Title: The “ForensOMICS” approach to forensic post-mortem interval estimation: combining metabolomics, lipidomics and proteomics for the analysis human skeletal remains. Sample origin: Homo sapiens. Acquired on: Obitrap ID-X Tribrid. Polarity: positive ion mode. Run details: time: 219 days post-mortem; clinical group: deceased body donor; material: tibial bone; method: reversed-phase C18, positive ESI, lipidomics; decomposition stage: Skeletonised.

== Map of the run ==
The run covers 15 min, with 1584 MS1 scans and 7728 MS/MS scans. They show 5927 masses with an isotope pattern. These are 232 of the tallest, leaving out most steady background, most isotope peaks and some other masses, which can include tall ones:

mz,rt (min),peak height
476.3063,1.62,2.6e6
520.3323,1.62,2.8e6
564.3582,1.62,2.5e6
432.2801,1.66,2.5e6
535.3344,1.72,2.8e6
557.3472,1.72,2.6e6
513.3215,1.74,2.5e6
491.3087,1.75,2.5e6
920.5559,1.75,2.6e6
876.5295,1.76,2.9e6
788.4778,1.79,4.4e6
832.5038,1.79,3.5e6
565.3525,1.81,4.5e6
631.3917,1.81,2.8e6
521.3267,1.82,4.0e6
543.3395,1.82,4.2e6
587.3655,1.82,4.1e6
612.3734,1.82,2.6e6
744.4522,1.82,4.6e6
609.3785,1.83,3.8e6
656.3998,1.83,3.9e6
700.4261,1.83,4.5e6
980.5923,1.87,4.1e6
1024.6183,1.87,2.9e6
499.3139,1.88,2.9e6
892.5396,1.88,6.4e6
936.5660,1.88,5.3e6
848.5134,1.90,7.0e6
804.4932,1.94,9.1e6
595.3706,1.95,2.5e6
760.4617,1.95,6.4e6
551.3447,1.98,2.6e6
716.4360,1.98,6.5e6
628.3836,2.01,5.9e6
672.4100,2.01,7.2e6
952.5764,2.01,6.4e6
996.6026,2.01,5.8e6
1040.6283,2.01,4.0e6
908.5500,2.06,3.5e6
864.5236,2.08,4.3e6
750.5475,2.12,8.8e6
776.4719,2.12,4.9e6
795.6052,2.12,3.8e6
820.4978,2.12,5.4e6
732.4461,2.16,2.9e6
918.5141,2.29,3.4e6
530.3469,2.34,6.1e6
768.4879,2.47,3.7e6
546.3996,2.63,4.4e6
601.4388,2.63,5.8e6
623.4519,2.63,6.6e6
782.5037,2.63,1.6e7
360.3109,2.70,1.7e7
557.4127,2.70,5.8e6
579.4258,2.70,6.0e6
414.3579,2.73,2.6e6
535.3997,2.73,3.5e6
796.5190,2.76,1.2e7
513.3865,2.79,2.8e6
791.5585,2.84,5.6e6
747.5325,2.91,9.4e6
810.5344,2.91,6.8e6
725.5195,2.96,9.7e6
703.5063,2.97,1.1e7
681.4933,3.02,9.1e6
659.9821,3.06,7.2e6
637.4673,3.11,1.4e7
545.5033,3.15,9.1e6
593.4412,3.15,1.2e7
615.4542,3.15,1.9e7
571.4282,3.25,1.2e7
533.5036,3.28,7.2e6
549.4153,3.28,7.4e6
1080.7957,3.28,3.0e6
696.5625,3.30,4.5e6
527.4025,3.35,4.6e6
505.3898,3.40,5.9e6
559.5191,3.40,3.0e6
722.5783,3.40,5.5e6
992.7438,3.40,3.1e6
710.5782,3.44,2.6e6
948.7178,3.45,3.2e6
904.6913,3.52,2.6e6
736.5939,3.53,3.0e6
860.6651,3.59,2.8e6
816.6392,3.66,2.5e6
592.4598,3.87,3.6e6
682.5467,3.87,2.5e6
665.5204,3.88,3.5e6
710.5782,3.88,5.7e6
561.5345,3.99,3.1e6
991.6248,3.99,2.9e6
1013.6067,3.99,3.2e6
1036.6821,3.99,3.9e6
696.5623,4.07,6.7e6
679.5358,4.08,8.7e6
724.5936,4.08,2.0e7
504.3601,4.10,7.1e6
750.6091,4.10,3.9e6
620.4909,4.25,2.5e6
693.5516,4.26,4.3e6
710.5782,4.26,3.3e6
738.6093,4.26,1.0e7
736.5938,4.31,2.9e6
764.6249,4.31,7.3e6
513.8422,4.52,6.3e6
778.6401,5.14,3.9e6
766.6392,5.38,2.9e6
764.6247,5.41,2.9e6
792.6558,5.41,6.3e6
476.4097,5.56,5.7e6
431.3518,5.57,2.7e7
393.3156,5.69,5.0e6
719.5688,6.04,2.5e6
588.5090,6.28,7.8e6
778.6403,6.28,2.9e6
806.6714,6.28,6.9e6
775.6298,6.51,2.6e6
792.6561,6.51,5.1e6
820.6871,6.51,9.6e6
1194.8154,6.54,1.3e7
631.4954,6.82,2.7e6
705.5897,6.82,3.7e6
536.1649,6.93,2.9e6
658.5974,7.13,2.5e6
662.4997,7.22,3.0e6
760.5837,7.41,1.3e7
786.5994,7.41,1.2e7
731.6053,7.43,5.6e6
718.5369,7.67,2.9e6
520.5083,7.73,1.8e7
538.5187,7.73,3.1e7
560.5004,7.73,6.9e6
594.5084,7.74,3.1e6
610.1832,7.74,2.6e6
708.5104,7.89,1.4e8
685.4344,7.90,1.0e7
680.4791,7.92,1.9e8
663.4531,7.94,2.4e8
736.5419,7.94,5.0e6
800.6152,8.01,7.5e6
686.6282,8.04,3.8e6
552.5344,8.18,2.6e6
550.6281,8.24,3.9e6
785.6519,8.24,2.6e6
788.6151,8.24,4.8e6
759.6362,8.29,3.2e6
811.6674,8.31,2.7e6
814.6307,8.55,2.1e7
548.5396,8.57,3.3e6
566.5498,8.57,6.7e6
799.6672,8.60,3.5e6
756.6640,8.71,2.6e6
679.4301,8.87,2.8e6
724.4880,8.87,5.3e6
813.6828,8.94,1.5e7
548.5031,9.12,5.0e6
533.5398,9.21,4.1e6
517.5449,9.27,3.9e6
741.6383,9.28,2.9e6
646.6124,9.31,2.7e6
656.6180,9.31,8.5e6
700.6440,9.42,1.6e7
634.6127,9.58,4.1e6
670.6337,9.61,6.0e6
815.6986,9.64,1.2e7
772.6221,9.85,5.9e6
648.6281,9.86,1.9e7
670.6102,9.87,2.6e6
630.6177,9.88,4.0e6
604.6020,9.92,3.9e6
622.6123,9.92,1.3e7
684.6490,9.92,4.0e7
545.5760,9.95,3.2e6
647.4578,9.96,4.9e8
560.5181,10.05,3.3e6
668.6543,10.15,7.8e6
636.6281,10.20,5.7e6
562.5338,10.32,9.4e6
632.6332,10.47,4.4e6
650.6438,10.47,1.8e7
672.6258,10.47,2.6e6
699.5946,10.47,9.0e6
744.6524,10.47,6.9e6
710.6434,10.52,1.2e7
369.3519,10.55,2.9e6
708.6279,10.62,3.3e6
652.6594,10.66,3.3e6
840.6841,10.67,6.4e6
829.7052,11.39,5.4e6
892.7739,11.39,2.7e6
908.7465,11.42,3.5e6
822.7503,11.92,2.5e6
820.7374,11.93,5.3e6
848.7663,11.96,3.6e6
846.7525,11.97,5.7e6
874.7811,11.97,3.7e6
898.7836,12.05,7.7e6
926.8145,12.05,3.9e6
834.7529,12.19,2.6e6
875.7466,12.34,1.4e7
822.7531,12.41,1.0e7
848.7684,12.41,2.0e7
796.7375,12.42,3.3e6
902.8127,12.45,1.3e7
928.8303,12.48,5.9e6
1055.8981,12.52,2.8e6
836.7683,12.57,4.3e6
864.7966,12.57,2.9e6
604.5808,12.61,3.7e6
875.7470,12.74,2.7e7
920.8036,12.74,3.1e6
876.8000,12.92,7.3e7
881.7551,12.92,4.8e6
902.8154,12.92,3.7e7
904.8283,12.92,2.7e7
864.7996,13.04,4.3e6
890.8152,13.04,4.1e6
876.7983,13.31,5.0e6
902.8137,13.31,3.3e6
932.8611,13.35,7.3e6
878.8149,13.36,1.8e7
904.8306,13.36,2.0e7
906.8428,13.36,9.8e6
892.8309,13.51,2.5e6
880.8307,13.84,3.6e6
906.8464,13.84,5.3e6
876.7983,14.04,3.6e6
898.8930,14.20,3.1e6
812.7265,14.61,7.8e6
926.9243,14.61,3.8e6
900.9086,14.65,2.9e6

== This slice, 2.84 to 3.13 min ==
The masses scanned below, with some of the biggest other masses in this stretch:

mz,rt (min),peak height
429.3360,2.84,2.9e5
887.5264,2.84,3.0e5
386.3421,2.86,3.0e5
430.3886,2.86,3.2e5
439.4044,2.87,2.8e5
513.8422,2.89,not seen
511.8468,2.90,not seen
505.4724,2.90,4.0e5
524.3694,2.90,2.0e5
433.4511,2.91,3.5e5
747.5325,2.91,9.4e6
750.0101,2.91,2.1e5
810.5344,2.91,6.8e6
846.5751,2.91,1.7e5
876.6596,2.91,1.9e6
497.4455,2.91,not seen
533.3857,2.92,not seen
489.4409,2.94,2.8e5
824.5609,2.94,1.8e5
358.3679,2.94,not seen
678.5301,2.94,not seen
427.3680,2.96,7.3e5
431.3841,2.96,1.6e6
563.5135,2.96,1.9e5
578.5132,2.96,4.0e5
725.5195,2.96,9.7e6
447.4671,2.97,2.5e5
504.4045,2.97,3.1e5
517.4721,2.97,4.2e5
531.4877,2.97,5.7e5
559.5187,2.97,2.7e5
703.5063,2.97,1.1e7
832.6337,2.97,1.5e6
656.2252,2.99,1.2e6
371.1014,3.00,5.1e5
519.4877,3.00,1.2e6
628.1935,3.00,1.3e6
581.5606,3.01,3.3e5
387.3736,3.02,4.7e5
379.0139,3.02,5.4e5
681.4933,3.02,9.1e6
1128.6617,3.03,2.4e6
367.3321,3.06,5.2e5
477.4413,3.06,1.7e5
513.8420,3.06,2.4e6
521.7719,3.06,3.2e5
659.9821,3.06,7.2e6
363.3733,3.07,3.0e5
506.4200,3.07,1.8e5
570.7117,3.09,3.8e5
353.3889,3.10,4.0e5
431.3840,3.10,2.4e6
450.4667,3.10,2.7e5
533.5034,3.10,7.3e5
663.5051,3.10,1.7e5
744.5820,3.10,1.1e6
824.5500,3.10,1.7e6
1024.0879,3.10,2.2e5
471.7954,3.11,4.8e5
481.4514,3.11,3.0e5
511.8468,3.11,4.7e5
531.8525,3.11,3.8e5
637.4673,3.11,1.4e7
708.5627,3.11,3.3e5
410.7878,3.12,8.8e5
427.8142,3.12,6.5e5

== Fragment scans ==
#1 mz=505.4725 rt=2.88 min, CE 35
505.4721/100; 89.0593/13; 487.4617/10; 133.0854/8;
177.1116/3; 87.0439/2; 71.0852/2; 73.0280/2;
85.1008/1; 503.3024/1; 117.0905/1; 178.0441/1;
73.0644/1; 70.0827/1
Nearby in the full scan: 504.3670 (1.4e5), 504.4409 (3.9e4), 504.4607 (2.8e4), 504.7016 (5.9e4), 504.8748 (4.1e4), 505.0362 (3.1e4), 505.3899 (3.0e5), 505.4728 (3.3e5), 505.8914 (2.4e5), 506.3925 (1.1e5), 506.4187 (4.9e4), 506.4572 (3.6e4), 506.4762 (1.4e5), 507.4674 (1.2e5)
Neutral losses: H2O to 487.4617. Fragments with one fitting formula: 117.0905 C6H13O2+, 89.0593 C4H9O2+, 87.0439 C4H7O2+, 85.1008 C6H13+, 73.0644 C4H9O+, 73.0280 C3H5O2+, 71.0852 C5H11+. The spectrum may be mixed.

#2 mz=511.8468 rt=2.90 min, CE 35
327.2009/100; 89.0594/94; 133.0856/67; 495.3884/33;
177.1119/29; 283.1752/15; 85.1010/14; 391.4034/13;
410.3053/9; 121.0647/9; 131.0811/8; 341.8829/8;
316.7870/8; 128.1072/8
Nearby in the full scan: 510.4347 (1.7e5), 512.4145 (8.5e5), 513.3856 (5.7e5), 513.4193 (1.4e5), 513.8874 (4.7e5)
Fragments with one fitting formula: 131.0811 C5H11N2O2+, 128.1072 C7H14NO+, 121.0647 C8H9O+, 89.0594 C4H9O2+, 85.1010 C6H13+.

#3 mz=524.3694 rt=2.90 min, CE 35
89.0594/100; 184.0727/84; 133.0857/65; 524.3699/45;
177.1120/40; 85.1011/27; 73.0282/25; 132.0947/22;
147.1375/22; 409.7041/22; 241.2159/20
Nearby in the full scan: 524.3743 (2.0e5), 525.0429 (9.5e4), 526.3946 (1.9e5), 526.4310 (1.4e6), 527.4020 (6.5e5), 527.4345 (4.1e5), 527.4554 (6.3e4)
Ion formula C26H55NO7P+; adduct and structure open. A better scan would help confirm this.
Fragment ions:
73.0282 = C3H5O2+
85.1011 = C6H13+
147.1375 = C8H19O2+
184.0727 = C5H15NO4P+
241.2159 = C15H29O2+
524.3699 = C26H55NO7P+ (precursor)

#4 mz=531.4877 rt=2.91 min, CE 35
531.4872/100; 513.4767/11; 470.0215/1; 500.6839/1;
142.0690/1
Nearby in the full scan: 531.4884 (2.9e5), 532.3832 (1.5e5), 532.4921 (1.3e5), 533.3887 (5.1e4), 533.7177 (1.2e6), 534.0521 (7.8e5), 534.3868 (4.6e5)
Ion formula probably C34H63N2O2+.
Fragment ions:
513.4767 = C34H61N2O+ (loss of H2O)
531.4872 = C34H63N2O2+ (precursor)

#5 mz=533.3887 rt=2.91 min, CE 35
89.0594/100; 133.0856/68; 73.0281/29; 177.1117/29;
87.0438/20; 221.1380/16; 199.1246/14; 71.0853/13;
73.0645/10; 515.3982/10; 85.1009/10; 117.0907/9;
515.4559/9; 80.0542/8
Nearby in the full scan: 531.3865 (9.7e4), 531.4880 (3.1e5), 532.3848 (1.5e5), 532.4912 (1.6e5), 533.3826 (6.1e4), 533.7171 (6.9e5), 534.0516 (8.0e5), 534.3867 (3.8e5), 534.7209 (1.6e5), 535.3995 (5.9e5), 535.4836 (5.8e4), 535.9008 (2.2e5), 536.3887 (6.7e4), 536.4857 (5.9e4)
Formula candidates: C26H53N4O7+, score 0.34. Fragments with one fitting formula: 117.0907 C6H13O2+, 89.0594 C4H9O2+, 87.0438 C4H7O2+, 85.1009 C6H13+, 73.0645 C4H9O+, 73.0281 C3H5O2+, 71.0853 C5H11+.

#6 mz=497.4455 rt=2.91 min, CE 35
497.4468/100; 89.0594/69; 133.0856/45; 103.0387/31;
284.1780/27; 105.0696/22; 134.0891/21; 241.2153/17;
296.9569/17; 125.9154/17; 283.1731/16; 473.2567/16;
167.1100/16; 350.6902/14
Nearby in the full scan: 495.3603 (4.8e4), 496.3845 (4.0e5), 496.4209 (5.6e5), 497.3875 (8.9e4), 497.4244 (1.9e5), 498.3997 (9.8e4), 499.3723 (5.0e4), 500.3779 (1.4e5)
Fragments with one fitting formula: 105.0696 C8H9+, 103.0387 C4H7O3+, 89.0594 C4H9O2+.

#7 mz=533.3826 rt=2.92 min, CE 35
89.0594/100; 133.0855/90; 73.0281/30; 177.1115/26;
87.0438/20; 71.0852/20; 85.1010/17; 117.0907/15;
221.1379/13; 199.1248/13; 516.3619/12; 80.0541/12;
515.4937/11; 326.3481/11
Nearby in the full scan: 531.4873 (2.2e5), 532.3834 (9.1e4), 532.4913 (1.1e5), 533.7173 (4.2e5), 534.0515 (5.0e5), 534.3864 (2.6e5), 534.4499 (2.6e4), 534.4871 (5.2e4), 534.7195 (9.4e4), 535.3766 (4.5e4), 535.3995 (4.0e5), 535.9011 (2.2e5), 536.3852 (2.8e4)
Fragments with one fitting formula: 117.0907 C6H13O2+, 89.0594 C4H9O2+, 87.0438 C4H7O2+, 85.1010 C6H13+, 73.0281 C3H5O2+, 71.0852 C5H11+.

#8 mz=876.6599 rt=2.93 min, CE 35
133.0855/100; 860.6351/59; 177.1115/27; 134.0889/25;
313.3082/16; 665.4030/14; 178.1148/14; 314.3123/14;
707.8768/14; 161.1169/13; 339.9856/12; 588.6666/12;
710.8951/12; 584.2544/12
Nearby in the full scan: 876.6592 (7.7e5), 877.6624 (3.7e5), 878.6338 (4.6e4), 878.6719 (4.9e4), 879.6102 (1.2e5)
Ion formula C44H94NO15+; adduct and structure open. A better scan would help confirm this.

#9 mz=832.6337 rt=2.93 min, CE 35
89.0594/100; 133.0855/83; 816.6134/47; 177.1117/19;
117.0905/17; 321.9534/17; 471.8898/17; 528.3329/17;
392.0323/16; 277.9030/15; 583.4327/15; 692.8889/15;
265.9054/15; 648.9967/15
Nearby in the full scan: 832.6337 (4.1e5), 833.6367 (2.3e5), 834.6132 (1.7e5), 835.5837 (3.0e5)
[M+NH4]+ of C42H86O14; a weak lead is CCCCCCCCCCCCCCCCOCCOCCOCCOCCOCCOCCOCCOCCOCCOCCOCCOCCOCCO or something close to it. A better scan would help confirm this.
Fragment ions:
89.0594 = C4H9O2+
117.0905 = C6H13O2+
177.1117 = C8H17O4+

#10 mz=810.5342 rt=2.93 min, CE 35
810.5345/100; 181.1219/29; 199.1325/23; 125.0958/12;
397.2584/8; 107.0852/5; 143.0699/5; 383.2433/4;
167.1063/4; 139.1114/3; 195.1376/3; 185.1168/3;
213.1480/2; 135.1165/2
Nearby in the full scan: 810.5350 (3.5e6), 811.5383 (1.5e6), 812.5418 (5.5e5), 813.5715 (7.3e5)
[M+NH4]+ of C44H72O12; a weak lead is CCC1CC2CCC(O2)C(C)C(=O)OC(C(C)C)CC2CCC(O2)C(C)C(=O)OC(CC)CC2CCC(O2)C(C)C(=O)OC(C)CC2CCC(O2)C(C)C(=O)O1 or something close to it.
Fragment ions:
107.0852 = C8H11+
125.0958 = C8H13O+
135.1165 = C10H15+
139.1114 = C9H15O+
143.0699 = C7H11O3+
167.1063 = C10H15O2+
181.1219 = C11H17O2+
185.1168 = C10H17O3+
195.1376 = C12H19O2+
199.1325 = C11H19O3+
213.1480 = C12H21O3+
383.2433 = C24H33NO3+•
397.2584 = C22H37O6+
810.5345 = C44H76NO12+ (precursor)

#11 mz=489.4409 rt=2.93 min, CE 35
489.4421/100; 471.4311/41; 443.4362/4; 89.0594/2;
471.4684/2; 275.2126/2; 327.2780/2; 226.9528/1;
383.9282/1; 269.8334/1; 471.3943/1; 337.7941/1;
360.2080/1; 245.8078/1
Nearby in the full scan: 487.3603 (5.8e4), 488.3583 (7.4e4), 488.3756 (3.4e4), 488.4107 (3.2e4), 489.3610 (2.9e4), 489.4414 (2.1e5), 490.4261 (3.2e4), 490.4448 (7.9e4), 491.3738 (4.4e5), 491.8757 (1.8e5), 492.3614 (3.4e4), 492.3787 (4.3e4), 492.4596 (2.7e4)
Ion formula probably C31H57N2O2+. A better scan would help confirm this.
Fragment ions:
443.4362 = C30H55N2+ (loss of CH2O2)
471.4311 = C31H55N2O+ (loss of H2O)
489.4421 = C31H57N2O2+ (precursor)

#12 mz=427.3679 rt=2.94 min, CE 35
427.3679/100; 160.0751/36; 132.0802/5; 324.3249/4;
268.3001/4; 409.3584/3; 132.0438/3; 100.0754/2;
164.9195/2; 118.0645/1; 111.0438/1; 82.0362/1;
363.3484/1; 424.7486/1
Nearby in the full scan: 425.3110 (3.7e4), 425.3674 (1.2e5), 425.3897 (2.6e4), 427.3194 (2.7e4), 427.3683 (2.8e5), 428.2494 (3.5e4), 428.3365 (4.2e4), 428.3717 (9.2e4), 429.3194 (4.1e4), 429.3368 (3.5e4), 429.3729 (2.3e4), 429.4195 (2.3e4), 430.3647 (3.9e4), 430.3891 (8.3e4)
[M+H]+ of C28H46N2O; a weak lead is CCCCCCCCC=CCCCCCCCCNCCc1c[nH]c2ccc(O)cc12 or something close to it.
Fragment ions:
100.0754 = C5H10NO+
118.0645 = C8H8N+
132.0438 = C8H6NO+
132.0802 = C9H10N+
160.0751 = C10H10NO+
268.3001 = C18H38N+
324.3249 = C21H42NO+
427.3679 = C28H47N2O+ (precursor)

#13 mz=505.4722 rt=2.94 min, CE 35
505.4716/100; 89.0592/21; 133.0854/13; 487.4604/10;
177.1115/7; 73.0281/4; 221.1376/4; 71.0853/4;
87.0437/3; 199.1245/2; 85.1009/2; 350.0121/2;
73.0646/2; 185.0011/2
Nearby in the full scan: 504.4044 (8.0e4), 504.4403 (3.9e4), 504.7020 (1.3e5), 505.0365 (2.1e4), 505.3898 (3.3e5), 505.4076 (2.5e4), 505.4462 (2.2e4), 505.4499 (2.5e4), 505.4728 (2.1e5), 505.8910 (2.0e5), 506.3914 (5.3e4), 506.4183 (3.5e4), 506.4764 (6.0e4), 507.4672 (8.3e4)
Neutral losses: H2O to 487.4604. Fragments with one fitting formula: 89.0592 C4H9O2+, 87.0437 C4H7O2+, 85.1009 C6H13+, 73.0646 C4H9O+, 73.0281 C3H5O2+, 71.0853 C5H11+. The spectrum may be mixed.

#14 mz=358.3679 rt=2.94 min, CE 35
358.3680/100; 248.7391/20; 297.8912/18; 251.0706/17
Ion formula probably C22H48NO2+.

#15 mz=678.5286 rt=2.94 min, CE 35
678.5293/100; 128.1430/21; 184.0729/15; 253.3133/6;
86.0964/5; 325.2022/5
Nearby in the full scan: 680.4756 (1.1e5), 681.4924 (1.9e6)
Fragments with one fitting formula: 128.1430 C8H18N+, 86.0964 C5H12N+.

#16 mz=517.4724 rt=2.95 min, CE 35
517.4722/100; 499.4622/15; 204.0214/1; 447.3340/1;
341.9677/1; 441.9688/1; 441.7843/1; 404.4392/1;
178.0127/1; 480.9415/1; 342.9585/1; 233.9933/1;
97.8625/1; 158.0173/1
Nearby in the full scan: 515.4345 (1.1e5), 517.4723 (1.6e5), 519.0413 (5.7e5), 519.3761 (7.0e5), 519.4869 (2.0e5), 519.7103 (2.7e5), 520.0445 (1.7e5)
Formula candidates: C33H61N2O2+, score 0.88. Top candidate: [M+H]+ of C33H60N2O2. Neutral losses: H2O to 499.4622.

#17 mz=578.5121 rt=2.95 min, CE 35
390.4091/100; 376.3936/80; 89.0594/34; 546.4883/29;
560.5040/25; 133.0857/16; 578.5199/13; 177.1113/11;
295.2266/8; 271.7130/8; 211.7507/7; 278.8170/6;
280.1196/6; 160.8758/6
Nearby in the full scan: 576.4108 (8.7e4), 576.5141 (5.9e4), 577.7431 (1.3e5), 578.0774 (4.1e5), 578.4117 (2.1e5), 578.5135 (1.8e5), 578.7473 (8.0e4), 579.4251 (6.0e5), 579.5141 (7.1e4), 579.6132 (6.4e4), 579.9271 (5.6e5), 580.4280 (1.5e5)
Ion formula probably C36H68NO4+. The spectrum may be mixed.
Fragment ions:
295.2266 = C18H31O3+
376.3936 = C26H50N+
390.4091 = C27H52N+
546.4883 = C35H64NO3+ (loss of CH4O)
560.5040 = C36H66NO3+ (loss of H2O)

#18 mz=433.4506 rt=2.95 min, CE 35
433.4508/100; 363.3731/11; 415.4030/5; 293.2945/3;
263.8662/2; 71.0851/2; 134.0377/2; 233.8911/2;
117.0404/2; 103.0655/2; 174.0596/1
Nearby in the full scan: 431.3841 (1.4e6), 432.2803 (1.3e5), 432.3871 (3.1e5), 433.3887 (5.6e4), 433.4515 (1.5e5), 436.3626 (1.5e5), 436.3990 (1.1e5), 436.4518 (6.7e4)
C29H57N2+; most likely C29H57N2 as [M]+. No structure assigned.
Fragment ions:
71.0851 = C5H11+
293.2945 = C19H37N2+
363.3731 = C24H47N2+ (loss of C5H10)
433.4508 = C29H57N2+ (precursor)
Ranked candidates for C29H57N2 [M]+:
22% 1-decyl-3-pentyl-2-undecylimidazol-3-ium, CCCCCCCCCCCc1n(CCCCCCCCCC)cc[n+]1CCCCC
5% 1-heptyl-3-pentyl-2-tetradecylimidazol-3-ium, CCCCCCCCCCCCCCc1n(CCCCCCC)cc[n+]1CCCCC
3% 1-hexyl-2-pentadecyl-3-pentylimidazol-3-ium, CCCCCCCCCCCCCCCc1n(CCCCCC)cc[n+]1CCCCC
70% not listed

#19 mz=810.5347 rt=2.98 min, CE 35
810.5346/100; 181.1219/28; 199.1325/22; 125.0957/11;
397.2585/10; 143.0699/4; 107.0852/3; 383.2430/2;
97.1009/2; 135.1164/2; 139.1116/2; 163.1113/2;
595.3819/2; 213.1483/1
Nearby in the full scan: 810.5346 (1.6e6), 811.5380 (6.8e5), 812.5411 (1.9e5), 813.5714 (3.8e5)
[M+NH4]+ of C44H72O12; a weak lead is CCC1CC2CCC(O2)C(C)C(=O)OC(C(C)C)CC2CCC(O2)C(C)C(=O)OC(CC)CC2CCC(O2)C(C)C(=O)OC(C)CC2CCC(O2)C(C)C(=O)O1 or something close to it.
Fragment ions:
97.1009 = C7H13+
107.0852 = C8H11+
125.0957 = C8H13O+
135.1164 = C10H15+
139.1116 = C9H15O+
143.0699 = C7H11O3+
163.1113 = C11H15O+
181.1219 = C11H17O2+
199.1325 = C11H19O3+
213.1483 = C12H21O3+
383.2430 = C21H35O6+
397.2585 = C22H37O6+
595.3819 = C33H55O9+
810.5346 = C44H76NO12+ (precursor)

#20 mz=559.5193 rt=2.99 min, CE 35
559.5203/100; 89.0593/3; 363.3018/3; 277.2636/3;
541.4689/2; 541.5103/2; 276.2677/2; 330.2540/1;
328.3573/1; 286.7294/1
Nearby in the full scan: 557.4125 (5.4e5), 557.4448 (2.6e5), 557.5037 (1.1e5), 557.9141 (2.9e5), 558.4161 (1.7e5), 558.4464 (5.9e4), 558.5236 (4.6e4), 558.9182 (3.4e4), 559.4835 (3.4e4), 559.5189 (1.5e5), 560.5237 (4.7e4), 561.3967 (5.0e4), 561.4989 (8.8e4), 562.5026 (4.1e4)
Ion formula probably C36H67N2O2+. A better scan would help confirm this.
Fragment ions:
276.2677 = C19H34N+
277.2636 = C18H33N2+
328.3573 = C21H46NO+
330.2540 = C22H34O2+•
559.5203 = C36H67N2O2+ (precursor)

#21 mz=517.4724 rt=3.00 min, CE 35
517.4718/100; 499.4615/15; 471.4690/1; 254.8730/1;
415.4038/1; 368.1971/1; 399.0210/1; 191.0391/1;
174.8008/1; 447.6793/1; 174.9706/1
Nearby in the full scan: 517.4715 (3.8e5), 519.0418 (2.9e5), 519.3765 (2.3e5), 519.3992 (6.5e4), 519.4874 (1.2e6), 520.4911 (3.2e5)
Formula candidates: C33H61N2O2+, score 0.68; C31H66O3P+, score 0.12. Top candidate: [M+H]+ of C33H60N2O2. Under C33H61N2O2+: fragment formulas: 499.4615 C33H59N2O+, 415.4038 C28H51N2+. Neutral losses: H2O to 499.4615.

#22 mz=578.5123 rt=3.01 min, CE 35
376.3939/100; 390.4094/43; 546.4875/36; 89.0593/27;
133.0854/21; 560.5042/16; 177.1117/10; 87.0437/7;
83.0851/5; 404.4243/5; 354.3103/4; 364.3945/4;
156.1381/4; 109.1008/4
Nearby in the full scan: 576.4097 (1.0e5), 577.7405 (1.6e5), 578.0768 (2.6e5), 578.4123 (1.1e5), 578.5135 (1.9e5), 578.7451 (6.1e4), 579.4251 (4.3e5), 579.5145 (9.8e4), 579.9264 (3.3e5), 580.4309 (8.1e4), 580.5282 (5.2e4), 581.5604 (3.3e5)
Ion formula probably C36H68NO4+. The spectrum may be mixed.
Fragment ions:
83.0851 = C6H11+
87.0437 = C4H7O2+
376.3939 = C26H50N+
390.4094 = C27H52N+
404.4243 = C28H54N+
546.4875 = C35H64NO3+ (loss of CH4O)
560.5042 = C36H66NO3+ (loss of H2O)

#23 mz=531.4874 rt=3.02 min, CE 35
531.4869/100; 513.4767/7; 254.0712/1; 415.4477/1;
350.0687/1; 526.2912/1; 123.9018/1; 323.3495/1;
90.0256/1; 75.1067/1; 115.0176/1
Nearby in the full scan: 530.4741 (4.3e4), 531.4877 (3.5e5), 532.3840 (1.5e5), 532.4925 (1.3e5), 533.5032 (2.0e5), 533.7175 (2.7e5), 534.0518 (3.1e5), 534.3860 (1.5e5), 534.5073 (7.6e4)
Ion formula probably C34H63N2O2+.
Fragment ions:
513.4767 = C34H61N2O+ (loss of H2O)
531.4869 = C34H63N2O2+ (precursor)

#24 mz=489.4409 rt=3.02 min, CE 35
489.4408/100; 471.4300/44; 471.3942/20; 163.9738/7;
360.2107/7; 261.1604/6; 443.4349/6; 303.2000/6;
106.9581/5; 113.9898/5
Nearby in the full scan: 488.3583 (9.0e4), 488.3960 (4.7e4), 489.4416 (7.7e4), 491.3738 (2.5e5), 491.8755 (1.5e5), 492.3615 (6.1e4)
Ion formula probably C31H57N2O2+.

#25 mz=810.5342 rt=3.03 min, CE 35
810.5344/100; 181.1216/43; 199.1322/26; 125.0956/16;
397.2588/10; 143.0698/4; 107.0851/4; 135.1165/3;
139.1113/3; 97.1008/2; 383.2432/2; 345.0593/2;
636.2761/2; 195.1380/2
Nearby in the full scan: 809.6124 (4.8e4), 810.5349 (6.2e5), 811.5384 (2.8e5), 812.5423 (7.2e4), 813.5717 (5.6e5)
[M+NH4]+ of C44H72O12; a weak lead is CCC1CC2CCC(O2)C(C)C(=O)OC(C(C)C)CC2CCC(O2)C(C)C(=O)OC(CC)CC2CCC(O2)C(C)C(=O)OC(C)CC2CCC(O2)C(C)C(=O)O1 or something close to it.
Fragment ions:
97.1008 = C7H13+
107.0851 = C8H11+
125.0956 = C8H13O+
135.1165 = C10H15+
139.1113 = C9H15O+
143.0698 = C7H11O3+
181.1216 = C11H17O2+
195.1380 = C12H19O2+
199.1322 = C11H19O3+
345.0593 = C17H13O8+
397.2588 = C22H37O6+
810.5344 = C44H76NO12+ (precursor)

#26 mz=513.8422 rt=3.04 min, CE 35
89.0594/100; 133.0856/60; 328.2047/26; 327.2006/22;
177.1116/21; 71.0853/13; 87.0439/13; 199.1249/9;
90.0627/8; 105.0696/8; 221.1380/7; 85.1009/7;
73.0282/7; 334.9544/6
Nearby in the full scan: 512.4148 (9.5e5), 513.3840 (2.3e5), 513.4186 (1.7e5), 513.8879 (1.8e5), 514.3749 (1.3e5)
Reads as inorganic or metal-containing ion. A better scan would help confirm this.

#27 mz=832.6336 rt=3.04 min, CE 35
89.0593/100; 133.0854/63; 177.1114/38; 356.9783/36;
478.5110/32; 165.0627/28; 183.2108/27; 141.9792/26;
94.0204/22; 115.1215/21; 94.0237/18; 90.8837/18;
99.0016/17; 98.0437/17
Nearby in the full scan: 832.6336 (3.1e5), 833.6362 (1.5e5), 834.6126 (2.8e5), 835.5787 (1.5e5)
Ion formula probably C42H90NO14+. A better scan would help confirm this.
Fragment ions:
89.0593 = C4H9O2+
177.1114 = C8H17O4+
183.2108 = C13H27+

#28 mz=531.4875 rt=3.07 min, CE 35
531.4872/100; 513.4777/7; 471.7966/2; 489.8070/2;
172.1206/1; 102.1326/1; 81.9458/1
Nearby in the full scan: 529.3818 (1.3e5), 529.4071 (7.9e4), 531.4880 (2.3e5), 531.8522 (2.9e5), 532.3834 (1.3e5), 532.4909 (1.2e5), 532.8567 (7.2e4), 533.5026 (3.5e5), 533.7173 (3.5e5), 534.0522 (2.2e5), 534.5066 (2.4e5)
Ion formula probably C34H63N2O2+. A better scan would help confirm this. The spectrum may be mixed.
Fragment ions:
513.4777 = C34H61N2O+ (loss of H2O)
531.4872 = C34H63N2O2+ (precursor)

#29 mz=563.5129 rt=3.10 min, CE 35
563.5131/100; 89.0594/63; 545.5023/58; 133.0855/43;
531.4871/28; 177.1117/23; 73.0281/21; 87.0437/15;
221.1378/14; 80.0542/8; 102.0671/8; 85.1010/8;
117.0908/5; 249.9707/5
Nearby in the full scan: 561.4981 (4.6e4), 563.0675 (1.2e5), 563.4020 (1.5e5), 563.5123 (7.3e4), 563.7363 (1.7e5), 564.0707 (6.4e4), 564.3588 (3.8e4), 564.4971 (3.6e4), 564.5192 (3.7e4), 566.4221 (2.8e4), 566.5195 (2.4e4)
Neutral losses: H2O to 545.5023, CH4O to 531.4871. Fragments with one fitting formula: 117.0908 C6H13O2+, 89.0594 C4H9O2+, 87.0437 C4H7O2+, 85.1010 C6H13+, 73.0281 C3H5O2+. The spectrum may be mixed.

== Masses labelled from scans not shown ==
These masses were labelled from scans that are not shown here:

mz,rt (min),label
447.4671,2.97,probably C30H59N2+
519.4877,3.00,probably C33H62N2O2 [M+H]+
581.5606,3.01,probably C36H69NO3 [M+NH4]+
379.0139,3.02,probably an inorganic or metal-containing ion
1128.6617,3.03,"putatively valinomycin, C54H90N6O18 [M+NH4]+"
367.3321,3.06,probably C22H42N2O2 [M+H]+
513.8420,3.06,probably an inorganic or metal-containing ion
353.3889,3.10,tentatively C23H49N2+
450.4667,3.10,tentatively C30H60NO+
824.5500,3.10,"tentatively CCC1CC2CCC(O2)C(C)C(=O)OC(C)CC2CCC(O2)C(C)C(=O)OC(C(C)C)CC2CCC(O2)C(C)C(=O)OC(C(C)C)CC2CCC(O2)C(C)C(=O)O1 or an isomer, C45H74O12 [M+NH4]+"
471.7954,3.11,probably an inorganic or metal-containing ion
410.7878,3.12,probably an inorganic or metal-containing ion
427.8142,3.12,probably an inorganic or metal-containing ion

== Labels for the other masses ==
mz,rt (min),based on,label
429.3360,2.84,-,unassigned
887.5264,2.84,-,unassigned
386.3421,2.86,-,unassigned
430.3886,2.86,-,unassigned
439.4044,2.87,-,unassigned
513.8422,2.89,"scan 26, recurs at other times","probably an inorganic or metal-containing ion (not in the survey scan, so doubtful) (perhaps background, or a peak's tail)"
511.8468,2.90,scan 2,unassigned
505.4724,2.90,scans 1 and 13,unassigned
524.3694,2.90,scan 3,probably C26H55NO7P+
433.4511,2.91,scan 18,probably C29H57N2 [M]+
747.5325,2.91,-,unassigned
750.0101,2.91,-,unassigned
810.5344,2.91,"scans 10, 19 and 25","tentatively CCC1CC2CCC(O2)C(C)C(=O)OC(C(C)C)CC2CCC(O2)C(C)C(=O)OC(CC)CC2CCC(O2)C(C)C(=O)OC(C)CC2CCC(O2)C(C)C(=O)O1 or an isomer, C44H72O12 [M+NH4]+"
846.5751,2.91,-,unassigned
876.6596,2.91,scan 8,probably C44H94NO15+
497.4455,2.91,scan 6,unassigned
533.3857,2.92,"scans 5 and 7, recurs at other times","unassigned (perhaps background, or a peak's tail)"
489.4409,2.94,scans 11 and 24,tentatively C31H57N2O2+
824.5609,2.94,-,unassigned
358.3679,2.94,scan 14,"tentatively C22H48NO2+ (not in the survey scan, so doubtful)"
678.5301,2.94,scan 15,unassigned
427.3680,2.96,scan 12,"tentatively CCCCCCCCC=CCCCCCCCCNCCc1c[nH]c2ccc(O)cc12 or an isomer, C28H46N2O [M+H]+"
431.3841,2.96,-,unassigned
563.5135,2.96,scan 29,unassigned
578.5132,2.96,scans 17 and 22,tentatively C36H68NO4+ (the spectrum may be mixed)
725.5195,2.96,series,"likely an ethoxylated polymer, one of a series with steps of C2H4O"
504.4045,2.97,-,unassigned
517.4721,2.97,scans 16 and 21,unassigned
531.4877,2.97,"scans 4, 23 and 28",tentatively C34H63N2O2+
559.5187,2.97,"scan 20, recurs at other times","tentatively C36H67N2O2+ (perhaps background, or a peak's tail)"
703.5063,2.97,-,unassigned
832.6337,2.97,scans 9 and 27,"tentatively CCCCCCCCCCCCCCCCOCCOCCOCCOCCOCCOCCOCCOCCOCCOCCOCCOCCOCCO or an isomer, C42H86O14 [M+NH4]+, usually a lab contaminant"
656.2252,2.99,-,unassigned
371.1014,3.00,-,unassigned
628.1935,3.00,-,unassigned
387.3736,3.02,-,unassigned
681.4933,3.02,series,"likely an ethoxylated polymer, one of a series with steps of C2H4O"
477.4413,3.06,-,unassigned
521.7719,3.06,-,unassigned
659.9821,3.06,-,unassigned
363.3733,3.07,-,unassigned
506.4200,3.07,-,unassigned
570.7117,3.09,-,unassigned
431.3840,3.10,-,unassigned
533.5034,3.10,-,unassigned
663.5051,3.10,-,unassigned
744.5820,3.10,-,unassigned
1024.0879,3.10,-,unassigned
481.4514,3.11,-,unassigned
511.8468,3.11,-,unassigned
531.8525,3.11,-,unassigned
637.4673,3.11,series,"likely an ethoxylated polymer, one of a series with steps of C2H4O"
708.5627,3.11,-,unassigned